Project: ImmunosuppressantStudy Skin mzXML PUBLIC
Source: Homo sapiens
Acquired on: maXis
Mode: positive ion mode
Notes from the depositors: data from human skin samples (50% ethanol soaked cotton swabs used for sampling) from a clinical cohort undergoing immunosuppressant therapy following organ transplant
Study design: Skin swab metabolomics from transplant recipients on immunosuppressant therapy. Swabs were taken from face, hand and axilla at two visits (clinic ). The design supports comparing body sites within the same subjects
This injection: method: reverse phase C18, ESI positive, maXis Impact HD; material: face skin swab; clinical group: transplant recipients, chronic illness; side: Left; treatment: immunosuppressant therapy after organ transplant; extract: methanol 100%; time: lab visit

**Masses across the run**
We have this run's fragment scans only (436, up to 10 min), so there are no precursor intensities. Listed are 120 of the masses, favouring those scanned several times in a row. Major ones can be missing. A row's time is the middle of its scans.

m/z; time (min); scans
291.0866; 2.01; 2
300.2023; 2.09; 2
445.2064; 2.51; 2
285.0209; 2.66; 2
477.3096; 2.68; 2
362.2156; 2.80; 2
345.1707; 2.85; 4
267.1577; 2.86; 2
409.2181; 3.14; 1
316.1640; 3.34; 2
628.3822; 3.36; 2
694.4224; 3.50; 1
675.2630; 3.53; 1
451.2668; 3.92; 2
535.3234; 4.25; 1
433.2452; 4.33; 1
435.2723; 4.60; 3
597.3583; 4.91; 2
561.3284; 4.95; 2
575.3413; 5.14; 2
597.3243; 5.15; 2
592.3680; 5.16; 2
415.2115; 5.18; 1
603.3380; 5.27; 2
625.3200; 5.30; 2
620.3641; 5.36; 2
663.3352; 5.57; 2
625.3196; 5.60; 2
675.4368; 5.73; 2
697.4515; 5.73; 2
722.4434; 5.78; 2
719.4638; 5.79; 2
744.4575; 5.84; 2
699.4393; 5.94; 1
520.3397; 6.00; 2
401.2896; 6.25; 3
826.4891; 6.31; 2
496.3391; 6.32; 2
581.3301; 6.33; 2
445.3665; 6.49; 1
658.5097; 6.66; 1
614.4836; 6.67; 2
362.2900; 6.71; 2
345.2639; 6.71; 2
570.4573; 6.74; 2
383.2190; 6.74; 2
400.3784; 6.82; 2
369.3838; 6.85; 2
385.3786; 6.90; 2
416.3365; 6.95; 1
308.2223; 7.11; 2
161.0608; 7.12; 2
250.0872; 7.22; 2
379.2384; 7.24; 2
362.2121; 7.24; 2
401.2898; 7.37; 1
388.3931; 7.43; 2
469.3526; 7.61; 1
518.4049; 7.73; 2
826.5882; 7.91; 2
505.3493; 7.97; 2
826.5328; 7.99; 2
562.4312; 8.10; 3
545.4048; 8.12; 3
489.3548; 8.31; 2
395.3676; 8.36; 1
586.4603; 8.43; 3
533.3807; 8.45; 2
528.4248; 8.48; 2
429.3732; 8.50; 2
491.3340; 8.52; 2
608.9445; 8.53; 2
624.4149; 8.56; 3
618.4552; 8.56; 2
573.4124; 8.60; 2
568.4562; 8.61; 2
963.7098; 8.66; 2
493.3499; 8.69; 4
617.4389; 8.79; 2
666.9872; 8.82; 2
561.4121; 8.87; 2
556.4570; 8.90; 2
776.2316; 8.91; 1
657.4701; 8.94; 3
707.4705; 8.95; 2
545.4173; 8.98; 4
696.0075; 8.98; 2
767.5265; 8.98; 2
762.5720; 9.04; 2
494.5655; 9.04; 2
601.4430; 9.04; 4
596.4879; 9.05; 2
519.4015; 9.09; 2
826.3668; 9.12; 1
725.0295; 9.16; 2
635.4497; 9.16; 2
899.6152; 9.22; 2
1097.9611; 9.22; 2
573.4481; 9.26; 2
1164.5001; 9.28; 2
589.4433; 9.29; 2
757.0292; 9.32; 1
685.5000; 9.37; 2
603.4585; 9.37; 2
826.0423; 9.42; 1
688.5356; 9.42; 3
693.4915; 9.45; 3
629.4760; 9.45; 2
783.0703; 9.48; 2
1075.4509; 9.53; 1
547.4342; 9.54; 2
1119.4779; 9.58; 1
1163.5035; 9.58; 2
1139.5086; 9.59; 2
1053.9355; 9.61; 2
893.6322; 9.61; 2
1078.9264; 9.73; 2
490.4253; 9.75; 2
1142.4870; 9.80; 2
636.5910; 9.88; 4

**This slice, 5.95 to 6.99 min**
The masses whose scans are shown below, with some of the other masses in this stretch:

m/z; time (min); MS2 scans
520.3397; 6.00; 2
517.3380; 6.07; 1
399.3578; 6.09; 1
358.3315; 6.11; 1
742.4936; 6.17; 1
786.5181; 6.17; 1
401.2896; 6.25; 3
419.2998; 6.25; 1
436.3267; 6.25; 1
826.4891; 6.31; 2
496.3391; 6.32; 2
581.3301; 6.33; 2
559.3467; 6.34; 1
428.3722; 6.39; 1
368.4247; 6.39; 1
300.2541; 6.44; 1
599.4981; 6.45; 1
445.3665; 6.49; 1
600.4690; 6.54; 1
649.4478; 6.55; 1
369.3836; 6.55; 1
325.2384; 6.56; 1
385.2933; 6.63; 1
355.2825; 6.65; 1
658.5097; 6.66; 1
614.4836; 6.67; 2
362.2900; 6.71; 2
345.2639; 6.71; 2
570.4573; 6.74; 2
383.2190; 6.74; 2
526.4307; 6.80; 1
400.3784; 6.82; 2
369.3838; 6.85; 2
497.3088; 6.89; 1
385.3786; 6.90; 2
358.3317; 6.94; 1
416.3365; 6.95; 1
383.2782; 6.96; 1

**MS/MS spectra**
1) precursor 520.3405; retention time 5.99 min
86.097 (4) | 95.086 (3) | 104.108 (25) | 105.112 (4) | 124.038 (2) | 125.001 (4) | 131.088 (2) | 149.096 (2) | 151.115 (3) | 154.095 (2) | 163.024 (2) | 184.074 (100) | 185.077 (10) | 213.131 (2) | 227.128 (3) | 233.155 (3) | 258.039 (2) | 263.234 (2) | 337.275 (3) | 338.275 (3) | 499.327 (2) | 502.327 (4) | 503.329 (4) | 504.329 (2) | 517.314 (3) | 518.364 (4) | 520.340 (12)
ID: Level 3: LPC 18:2 | C26H50NO7P | [M+H]+.
Fragment ions:
m/z 86.097 C5H12N+
m/z 104.108 C5H14NO+
m/z 125.001 C2H6O4P+
m/z 184.074 C5H15NO4P+
m/z 520.340 C26H51NO7P+ (precursor)

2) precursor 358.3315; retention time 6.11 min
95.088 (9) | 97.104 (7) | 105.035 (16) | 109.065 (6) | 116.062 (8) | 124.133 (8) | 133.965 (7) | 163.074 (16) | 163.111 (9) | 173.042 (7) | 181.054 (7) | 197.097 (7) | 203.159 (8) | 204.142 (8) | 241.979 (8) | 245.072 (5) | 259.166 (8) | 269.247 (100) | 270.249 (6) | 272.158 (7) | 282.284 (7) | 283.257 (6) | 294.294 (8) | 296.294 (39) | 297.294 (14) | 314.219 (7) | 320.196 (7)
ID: Composition C21H44NO3+; not identified further. Confidence 0.96.
Fragment ions:
m/z 109.065 C7H9O+
m/z 269.247 C17H33O2+

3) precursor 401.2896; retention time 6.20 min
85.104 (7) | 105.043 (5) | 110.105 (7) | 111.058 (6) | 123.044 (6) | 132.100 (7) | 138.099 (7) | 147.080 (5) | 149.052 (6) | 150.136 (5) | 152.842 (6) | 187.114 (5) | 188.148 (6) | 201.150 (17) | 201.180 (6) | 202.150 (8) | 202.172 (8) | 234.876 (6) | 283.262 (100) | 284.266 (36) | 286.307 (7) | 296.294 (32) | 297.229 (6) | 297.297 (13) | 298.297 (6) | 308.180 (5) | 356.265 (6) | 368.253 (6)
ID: Best ion formula, uncertain: C22H41O6+. This scan alone may not settle the call.

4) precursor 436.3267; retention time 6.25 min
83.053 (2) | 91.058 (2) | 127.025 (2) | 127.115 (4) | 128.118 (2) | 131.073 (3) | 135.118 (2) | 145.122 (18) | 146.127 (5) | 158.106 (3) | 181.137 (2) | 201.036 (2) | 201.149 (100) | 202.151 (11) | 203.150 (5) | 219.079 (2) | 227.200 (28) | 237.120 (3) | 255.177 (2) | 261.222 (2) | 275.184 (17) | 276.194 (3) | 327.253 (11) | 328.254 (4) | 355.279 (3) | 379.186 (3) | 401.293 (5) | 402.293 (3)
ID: Best ion formula, uncertain: C22H46NO7+. Confidence 0.77.
Fragment ions:
m/z 201.149 C11H21O3+
m/z 227.200 C14H27O2+
m/z 327.253 C19H35O4+
m/z 401.293 C22H41O6+
Possible structures for C22H42O7 [M+NH4]+ (probability):
CCCCCCCC(=O)OCC(O)COCC(O)COC(=O)CCCCCCC (0.23)
[3-(2,3-dihydroxypropoxy)-2-octanoyloxypropyl] octanoate, CCCCCCCC(=O)OCC(COCC(O)CO)OC(=O)CCCCCCC (0.13)
not listed (0.64)

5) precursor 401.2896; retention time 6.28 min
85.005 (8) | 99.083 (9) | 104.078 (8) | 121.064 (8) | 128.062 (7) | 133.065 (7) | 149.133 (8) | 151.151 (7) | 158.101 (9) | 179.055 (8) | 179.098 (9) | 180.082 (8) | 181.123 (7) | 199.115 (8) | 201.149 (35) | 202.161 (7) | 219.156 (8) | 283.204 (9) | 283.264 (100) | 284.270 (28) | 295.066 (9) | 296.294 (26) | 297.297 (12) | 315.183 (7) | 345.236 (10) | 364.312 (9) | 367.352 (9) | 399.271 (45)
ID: Best ion formula, uncertain: C22H41O6+. Confidence 0.74.
Fragment ions:
m/z 133.065 C9H9O+
m/z 149.133 C11H17+
m/z 179.055 C6H11O6+
m/z 181.123 C11H17O2+
m/z 201.149 C11H21O3+
m/z 283.264 C18H35O2+
m/z 315.183 C16H27O6+

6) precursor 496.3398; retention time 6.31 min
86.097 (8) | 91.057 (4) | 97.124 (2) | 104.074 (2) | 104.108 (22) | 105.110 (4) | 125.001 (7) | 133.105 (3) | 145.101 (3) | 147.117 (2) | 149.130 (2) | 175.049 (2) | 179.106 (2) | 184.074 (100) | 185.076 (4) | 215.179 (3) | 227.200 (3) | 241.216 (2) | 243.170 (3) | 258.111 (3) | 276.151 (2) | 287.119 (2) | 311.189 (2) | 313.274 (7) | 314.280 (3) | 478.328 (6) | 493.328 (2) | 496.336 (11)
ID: [M+H]+ of LPC 16:0, C24H50NO7P (rule-based lipid annotation).
Fragment ions:
m/z 86.097 C5H12N+
m/z 104.108 C5H14NO+
m/z 125.001 C2H6O4P+
m/z 184.074 C5H15NO4P+
m/z 313.274 C19H37O3+

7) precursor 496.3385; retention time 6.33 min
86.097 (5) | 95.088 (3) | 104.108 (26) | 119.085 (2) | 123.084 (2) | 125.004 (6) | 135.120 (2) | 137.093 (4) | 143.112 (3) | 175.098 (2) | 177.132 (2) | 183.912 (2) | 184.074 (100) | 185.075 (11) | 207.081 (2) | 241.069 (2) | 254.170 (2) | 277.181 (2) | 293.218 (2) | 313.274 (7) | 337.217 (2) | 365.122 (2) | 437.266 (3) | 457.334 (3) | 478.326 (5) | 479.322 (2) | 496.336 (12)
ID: C24H51NO7P, [M]+: LPC 16:0 or an isomer (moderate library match). Branching and the place of the chain on the backbone are not determined.
Fragment ions:
m/z 86.097 C5H12N+
m/z 104.108 C5H14NO+
m/z 184.074 C5H15NO4P+
m/z 313.274 C19H37O3+

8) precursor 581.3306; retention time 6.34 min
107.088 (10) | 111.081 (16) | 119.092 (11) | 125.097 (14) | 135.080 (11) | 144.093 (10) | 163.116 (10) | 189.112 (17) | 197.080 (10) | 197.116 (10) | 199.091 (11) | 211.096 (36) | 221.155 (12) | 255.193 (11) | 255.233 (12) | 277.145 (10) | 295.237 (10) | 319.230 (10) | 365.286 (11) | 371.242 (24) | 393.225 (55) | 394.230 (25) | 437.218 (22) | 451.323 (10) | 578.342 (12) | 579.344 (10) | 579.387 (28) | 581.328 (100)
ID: Best ion formula, uncertain: C29H50NaO10+.
Fragment ions:
m/z 111.081 C7H11O+
m/z 125.097 C8H13O+
m/z 135.080 C9H11O+
m/z 144.093 C11H12+•
m/z 189.112 C9H17O4+
m/z 197.080 C8H14NaO4+
m/z 197.116 C9H18NaO3+
m/z 211.096 C9H16NaO4+
m/z 221.155 C14H21O2+
m/z 255.193 C13H28NaO3+
m/z 255.233 C16H31O2+
m/z 277.145 C16H21O4+
m/z 319.230 C20H31O3+
m/z 365.286 C26H37O+
m/z 393.225 C20H34NaO6+
m/z 437.218 C21H34NaO8+
m/z 581.328 C29H50NaO10+ (precursor)

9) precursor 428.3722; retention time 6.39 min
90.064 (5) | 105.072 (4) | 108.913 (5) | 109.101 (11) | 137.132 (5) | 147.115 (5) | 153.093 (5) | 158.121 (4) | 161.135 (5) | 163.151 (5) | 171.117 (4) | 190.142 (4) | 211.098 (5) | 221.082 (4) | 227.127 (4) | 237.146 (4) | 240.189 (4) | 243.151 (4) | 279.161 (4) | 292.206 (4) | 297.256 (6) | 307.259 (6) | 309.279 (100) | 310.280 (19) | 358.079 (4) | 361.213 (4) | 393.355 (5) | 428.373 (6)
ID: Composition C25H50NO4+; not identified further. Confidence 0.93.
Fragment ions:
m/z 109.101 C8H13+
m/z 137.132 C10H17+
m/z 171.117 C13H15+
m/z 309.279 C20H37O2+
m/z 428.373 C25H50NO4+ (precursor)

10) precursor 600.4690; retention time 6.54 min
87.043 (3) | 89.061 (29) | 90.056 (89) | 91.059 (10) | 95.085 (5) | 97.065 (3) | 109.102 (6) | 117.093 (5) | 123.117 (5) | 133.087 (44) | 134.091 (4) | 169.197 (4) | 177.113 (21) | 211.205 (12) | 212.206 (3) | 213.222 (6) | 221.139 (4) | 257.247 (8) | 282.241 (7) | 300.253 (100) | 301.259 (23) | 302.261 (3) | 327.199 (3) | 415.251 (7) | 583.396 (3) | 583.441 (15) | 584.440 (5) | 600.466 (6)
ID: Composition C30H66NO10+; not identified further. Confidence 0.93. Class: Organooxygen compounds.
Fragment ions:
m/z 89.061 C4H9O2+
m/z 95.085 C7H11+
m/z 109.102 C8H13+
m/z 123.117 C9H15+
m/z 133.087 C6H13O3+
m/z 177.113 C8H17O4+
m/z 213.222 C14H29O+
m/z 221.139 C10H21O5+
m/z 257.247 C16H33O2+
m/z 300.253 C17H34NO3+
m/z 583.441 C30H63O10+
m/z 584.440 C29H62NO10+
m/z 600.466 C30H66NO10+ (precursor)

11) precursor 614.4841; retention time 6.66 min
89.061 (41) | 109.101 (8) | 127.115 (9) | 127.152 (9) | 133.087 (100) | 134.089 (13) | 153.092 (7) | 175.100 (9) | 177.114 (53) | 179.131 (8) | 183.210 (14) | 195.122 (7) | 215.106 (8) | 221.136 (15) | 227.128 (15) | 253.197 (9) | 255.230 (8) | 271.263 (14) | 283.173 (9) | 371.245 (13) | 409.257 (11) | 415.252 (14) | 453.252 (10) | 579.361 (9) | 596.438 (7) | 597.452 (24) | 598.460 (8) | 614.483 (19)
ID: Tentatively CCCCCCCCCCCCCOCCOCCOCCOCCOCCOCCOCCOCCOCCO or a related isomer (C31H64O10, [M+NH4]+). Confidence 0.50. Class: Organooxygen compounds.
Fragment ions:
m/z 89.061 C4H9O2+
m/z 109.101 C8H13+
m/z 133.087 C6H13O3+
m/z 153.092 C9H13O2+
m/z 177.114 C8H17O4+
m/z 195.122 C8H19O5+
m/z 215.106 C14H15O2+
m/z 227.128 C12H19O4+
m/z 253.197 C19H25+
m/z 271.263 C17H35O2+
m/z 614.483 C31H68NO10+ (precursor)
Possible structures for C31H64O10 [M+NH4]+ (probability):
CCCCCCCCCCCCCOCCOCCOCCOCCOCCOCCOCCOCCOCCO (0.23)
not listed (0.77)

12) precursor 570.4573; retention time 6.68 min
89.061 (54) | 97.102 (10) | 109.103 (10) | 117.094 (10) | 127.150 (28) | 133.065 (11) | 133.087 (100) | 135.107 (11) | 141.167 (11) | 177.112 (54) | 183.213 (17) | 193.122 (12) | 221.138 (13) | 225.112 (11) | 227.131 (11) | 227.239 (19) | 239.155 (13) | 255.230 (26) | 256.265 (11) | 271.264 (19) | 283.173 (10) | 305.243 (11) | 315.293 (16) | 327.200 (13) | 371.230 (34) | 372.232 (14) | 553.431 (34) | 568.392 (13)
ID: Ion C29H64NO9+, likely [M+NH4]+ of C29H60O9; structure open. Confidence 0.99. Class: Organooxygen compounds.
Fragment ions:
m/z 89.061 C4H9O2+
m/z 97.102 C7H13+
m/z 127.150 C9H19+
m/z 133.065 C9H9O+
m/z 133.087 C6H13O3+
m/z 177.112 C8H17O4+
m/z 227.239 C15H31O+
m/z 256.265 C16H34NO+
m/z 271.264 C17H35O2+
m/z 371.230 C16H35O9+
m/z 553.431 C29H61O9+
Possible structures for C29H60O9 [M+NH4]+ (probability):
CCCCCCCCCCCCCOCCOCCOCCOCCOCCOCCOCCOCCO (0.45)
CC(C)CCCCCCCCCCOCCOCCOCCOCCOCCOCCOCCOCCO (0.12)
not listed (0.43)

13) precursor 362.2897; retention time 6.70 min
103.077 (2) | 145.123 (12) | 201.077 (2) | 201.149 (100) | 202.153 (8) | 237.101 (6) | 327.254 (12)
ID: Best ion formula, uncertain: C19H40NO5+.
Fragment ions:
m/z 145.123 C8H17O2+
m/z 201.149 C11H21O3+
m/z 327.254 C19H35O4+

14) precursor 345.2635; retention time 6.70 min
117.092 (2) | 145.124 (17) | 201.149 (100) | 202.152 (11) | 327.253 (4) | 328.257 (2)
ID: Best ion formula, uncertain: C19H37O5+.
Fragment ions:
m/z 145.124 C8H17O2+
m/z 201.149 C11H21O3+

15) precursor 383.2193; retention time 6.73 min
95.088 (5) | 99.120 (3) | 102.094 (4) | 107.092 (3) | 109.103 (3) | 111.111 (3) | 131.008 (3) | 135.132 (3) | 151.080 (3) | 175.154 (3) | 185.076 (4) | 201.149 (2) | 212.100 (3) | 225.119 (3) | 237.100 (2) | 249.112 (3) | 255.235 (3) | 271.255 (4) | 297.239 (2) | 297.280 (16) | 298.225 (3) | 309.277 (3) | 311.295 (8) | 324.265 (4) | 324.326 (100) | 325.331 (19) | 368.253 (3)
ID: Composition C19H36KO5+; not identified further. This ion alone may not settle the call. Much of the strong signal is not assigned to this ion.

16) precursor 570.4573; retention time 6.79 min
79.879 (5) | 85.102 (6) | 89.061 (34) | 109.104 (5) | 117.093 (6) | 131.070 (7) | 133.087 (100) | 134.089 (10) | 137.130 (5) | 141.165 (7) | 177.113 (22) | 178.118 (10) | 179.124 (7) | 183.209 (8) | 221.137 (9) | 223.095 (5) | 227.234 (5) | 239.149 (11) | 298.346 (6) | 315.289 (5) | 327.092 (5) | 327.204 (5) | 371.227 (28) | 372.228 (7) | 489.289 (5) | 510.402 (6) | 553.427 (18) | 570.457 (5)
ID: Ion C29H64NO9+, likely [M+NH4]+ of C29H60O9; structure open. Confidence 0.93. Class: Organooxygen compounds. This scan alone may not settle the call.
Fragment ions:
m/z 85.102 C6H13+
m/z 131.070 C6H11O3+
m/z 133.087 C6H13O3+
m/z 141.165 C10H21+
m/z 177.113 C8H17O4+
m/z 239.149 C10H23O6+
m/z 327.204 C14H31O8+
m/z 510.402 C26H56NO8+
m/z 570.457 C29H64NO9+ (precursor)

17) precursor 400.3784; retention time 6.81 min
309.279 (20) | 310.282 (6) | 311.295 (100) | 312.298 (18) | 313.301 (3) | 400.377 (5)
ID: Tentatively 2-hydroxyethyl-dimethyl-(2-octadecanoyloxyethyl)azanium, CCCCCCCCCCCCCCCCCC(=O)OCC[N+](C)(C)CCO or a related isomer (C24H50NO3, [M]+). Confidence 0.58.
Fragment ions:
m/z 311.295 C20H39O2+
m/z 400.377 C24H50NO3+ (precursor)

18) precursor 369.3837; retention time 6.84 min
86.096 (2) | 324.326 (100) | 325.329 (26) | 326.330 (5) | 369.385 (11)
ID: [M+H]+ of C23H48N2O; probably Stearamidopropyl dimethylamine, CCCCCCCCCCCCCCCCCC(=O)NCCCN(C)C or a near isomer. Confidence 0.80. Class: Fatty Acyls.
Fragment ions:
m/z 324.326 C21H42NO+
m/z 369.385 C23H49N2O+ (precursor)

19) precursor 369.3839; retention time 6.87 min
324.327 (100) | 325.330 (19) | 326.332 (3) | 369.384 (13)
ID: [M+H]+ of C23H48N2O; probably Stearamidopropyl dimethylamine, CCCCCCCCCCCCCCCCCC(=O)NCCCN(C)C or a near isomer. Confidence 0.80. Class: Fatty Acyls.
Fragment ions:
m/z 324.327 C21H42NO+
m/z 369.384 C23H49N2O+ (precursor)

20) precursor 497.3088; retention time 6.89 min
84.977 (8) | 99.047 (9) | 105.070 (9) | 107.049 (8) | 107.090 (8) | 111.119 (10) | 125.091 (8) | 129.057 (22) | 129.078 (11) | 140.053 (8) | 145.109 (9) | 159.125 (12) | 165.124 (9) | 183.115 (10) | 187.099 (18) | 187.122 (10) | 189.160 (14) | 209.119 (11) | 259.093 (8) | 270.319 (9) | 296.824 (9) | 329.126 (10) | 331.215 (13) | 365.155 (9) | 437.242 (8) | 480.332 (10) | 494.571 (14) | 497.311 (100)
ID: Low-mass fragments fit 165.124 C6H17N2O3+, 159.125 C6H15N4O+, 145.109 C5H13N4O+, 105.070 C8H9+.

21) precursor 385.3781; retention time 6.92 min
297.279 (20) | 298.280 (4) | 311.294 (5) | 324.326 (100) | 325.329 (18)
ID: Ion C23H49N2O2+, likely [M+H]+ of C23H48N2O2; structure open. Confidence 0.70.
Fragment ions:
m/z 297.279 C19H37O2+
m/z 311.294 C20H39O2+
m/z 324.326 C21H42NO+
Possible structures for C23H48N2O2 [M+H]+ (probability):
N,N-dimethyl-3-(octadecanoylamino)propan-1-amine oxide, CCCCCCCCCCCCCCCCCC(=O)NCCC[N+](C)(C)[O-] (0.49)
not listed (0.51)

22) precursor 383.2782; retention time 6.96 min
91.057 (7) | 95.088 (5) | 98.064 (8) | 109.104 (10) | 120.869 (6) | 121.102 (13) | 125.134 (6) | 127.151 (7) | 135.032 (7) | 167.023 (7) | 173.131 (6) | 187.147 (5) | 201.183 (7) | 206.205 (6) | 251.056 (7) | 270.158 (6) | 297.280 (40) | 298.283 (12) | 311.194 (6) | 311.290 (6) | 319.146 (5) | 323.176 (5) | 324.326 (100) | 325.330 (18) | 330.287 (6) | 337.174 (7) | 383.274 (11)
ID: Neutral losses: C3H2O3 to 297.280. Low-mass fragments fit 125.134 C9H17+, 121.102 C9H13+.

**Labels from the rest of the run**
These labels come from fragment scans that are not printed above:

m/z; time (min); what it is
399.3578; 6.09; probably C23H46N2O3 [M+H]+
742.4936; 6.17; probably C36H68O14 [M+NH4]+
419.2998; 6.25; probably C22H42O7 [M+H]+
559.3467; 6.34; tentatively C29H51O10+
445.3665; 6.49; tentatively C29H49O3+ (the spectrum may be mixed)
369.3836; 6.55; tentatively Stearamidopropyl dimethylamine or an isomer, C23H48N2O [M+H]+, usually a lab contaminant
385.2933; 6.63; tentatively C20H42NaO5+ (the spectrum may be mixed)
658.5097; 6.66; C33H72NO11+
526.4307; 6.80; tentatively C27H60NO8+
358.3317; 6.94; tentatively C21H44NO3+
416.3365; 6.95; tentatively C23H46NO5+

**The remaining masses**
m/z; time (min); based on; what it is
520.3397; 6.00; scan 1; LPC 18:2, C26H50NO7P [M+H]+
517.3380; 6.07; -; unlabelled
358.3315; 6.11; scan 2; C21H44NO3+
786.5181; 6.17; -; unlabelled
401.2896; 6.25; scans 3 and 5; tentatively C22H41O6+
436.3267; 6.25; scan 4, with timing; probably [M+NH4]+ of the molecule that gives 419.2998 (C22H42O7)
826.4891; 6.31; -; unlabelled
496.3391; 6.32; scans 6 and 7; LPC 16:0, C24H50NO7P [M+H]+
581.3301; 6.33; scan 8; tentatively C29H50NaO10+
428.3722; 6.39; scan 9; C25H50NO4+
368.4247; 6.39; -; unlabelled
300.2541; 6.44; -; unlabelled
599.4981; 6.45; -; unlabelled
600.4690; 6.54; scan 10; C30H66NO10+
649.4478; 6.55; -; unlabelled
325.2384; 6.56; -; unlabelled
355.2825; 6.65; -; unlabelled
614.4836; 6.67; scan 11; tentatively CCCCCCCCCCCCCOCCOCCOCCOCCOCCOCCOCCOCCOCCO or an isomer, C31H64O10 [M+NH4]+, usually a lab contaminant
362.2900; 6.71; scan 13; tentatively C19H40NO5+
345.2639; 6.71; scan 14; tentatively C19H37O5+
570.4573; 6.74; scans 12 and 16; probably C29H60O9 [M+NH4]+
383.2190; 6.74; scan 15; probably C19H36KO5+ (the spectrum may be mixed)
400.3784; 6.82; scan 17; tentatively 2-hydroxyethyl-dimethyl-(2-octadecanoyloxyethyl)azanium or an isomer, C24H50NO3 [M]+, usually a lab contaminant
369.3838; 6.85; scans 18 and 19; likely Stearamidopropyl dimethylamine or an isomer, C23H48N2O [M+H]+, usually a lab contaminant
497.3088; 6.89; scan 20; unlabelled
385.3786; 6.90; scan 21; probably C23H48N2O2 [M+H]+
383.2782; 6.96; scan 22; unlabelled

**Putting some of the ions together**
- At 6.25 min, 2 masses probably come from one molecule, C22H42O7: 419.2998 [M+H]+ and 436.3267 [M+NH4]+.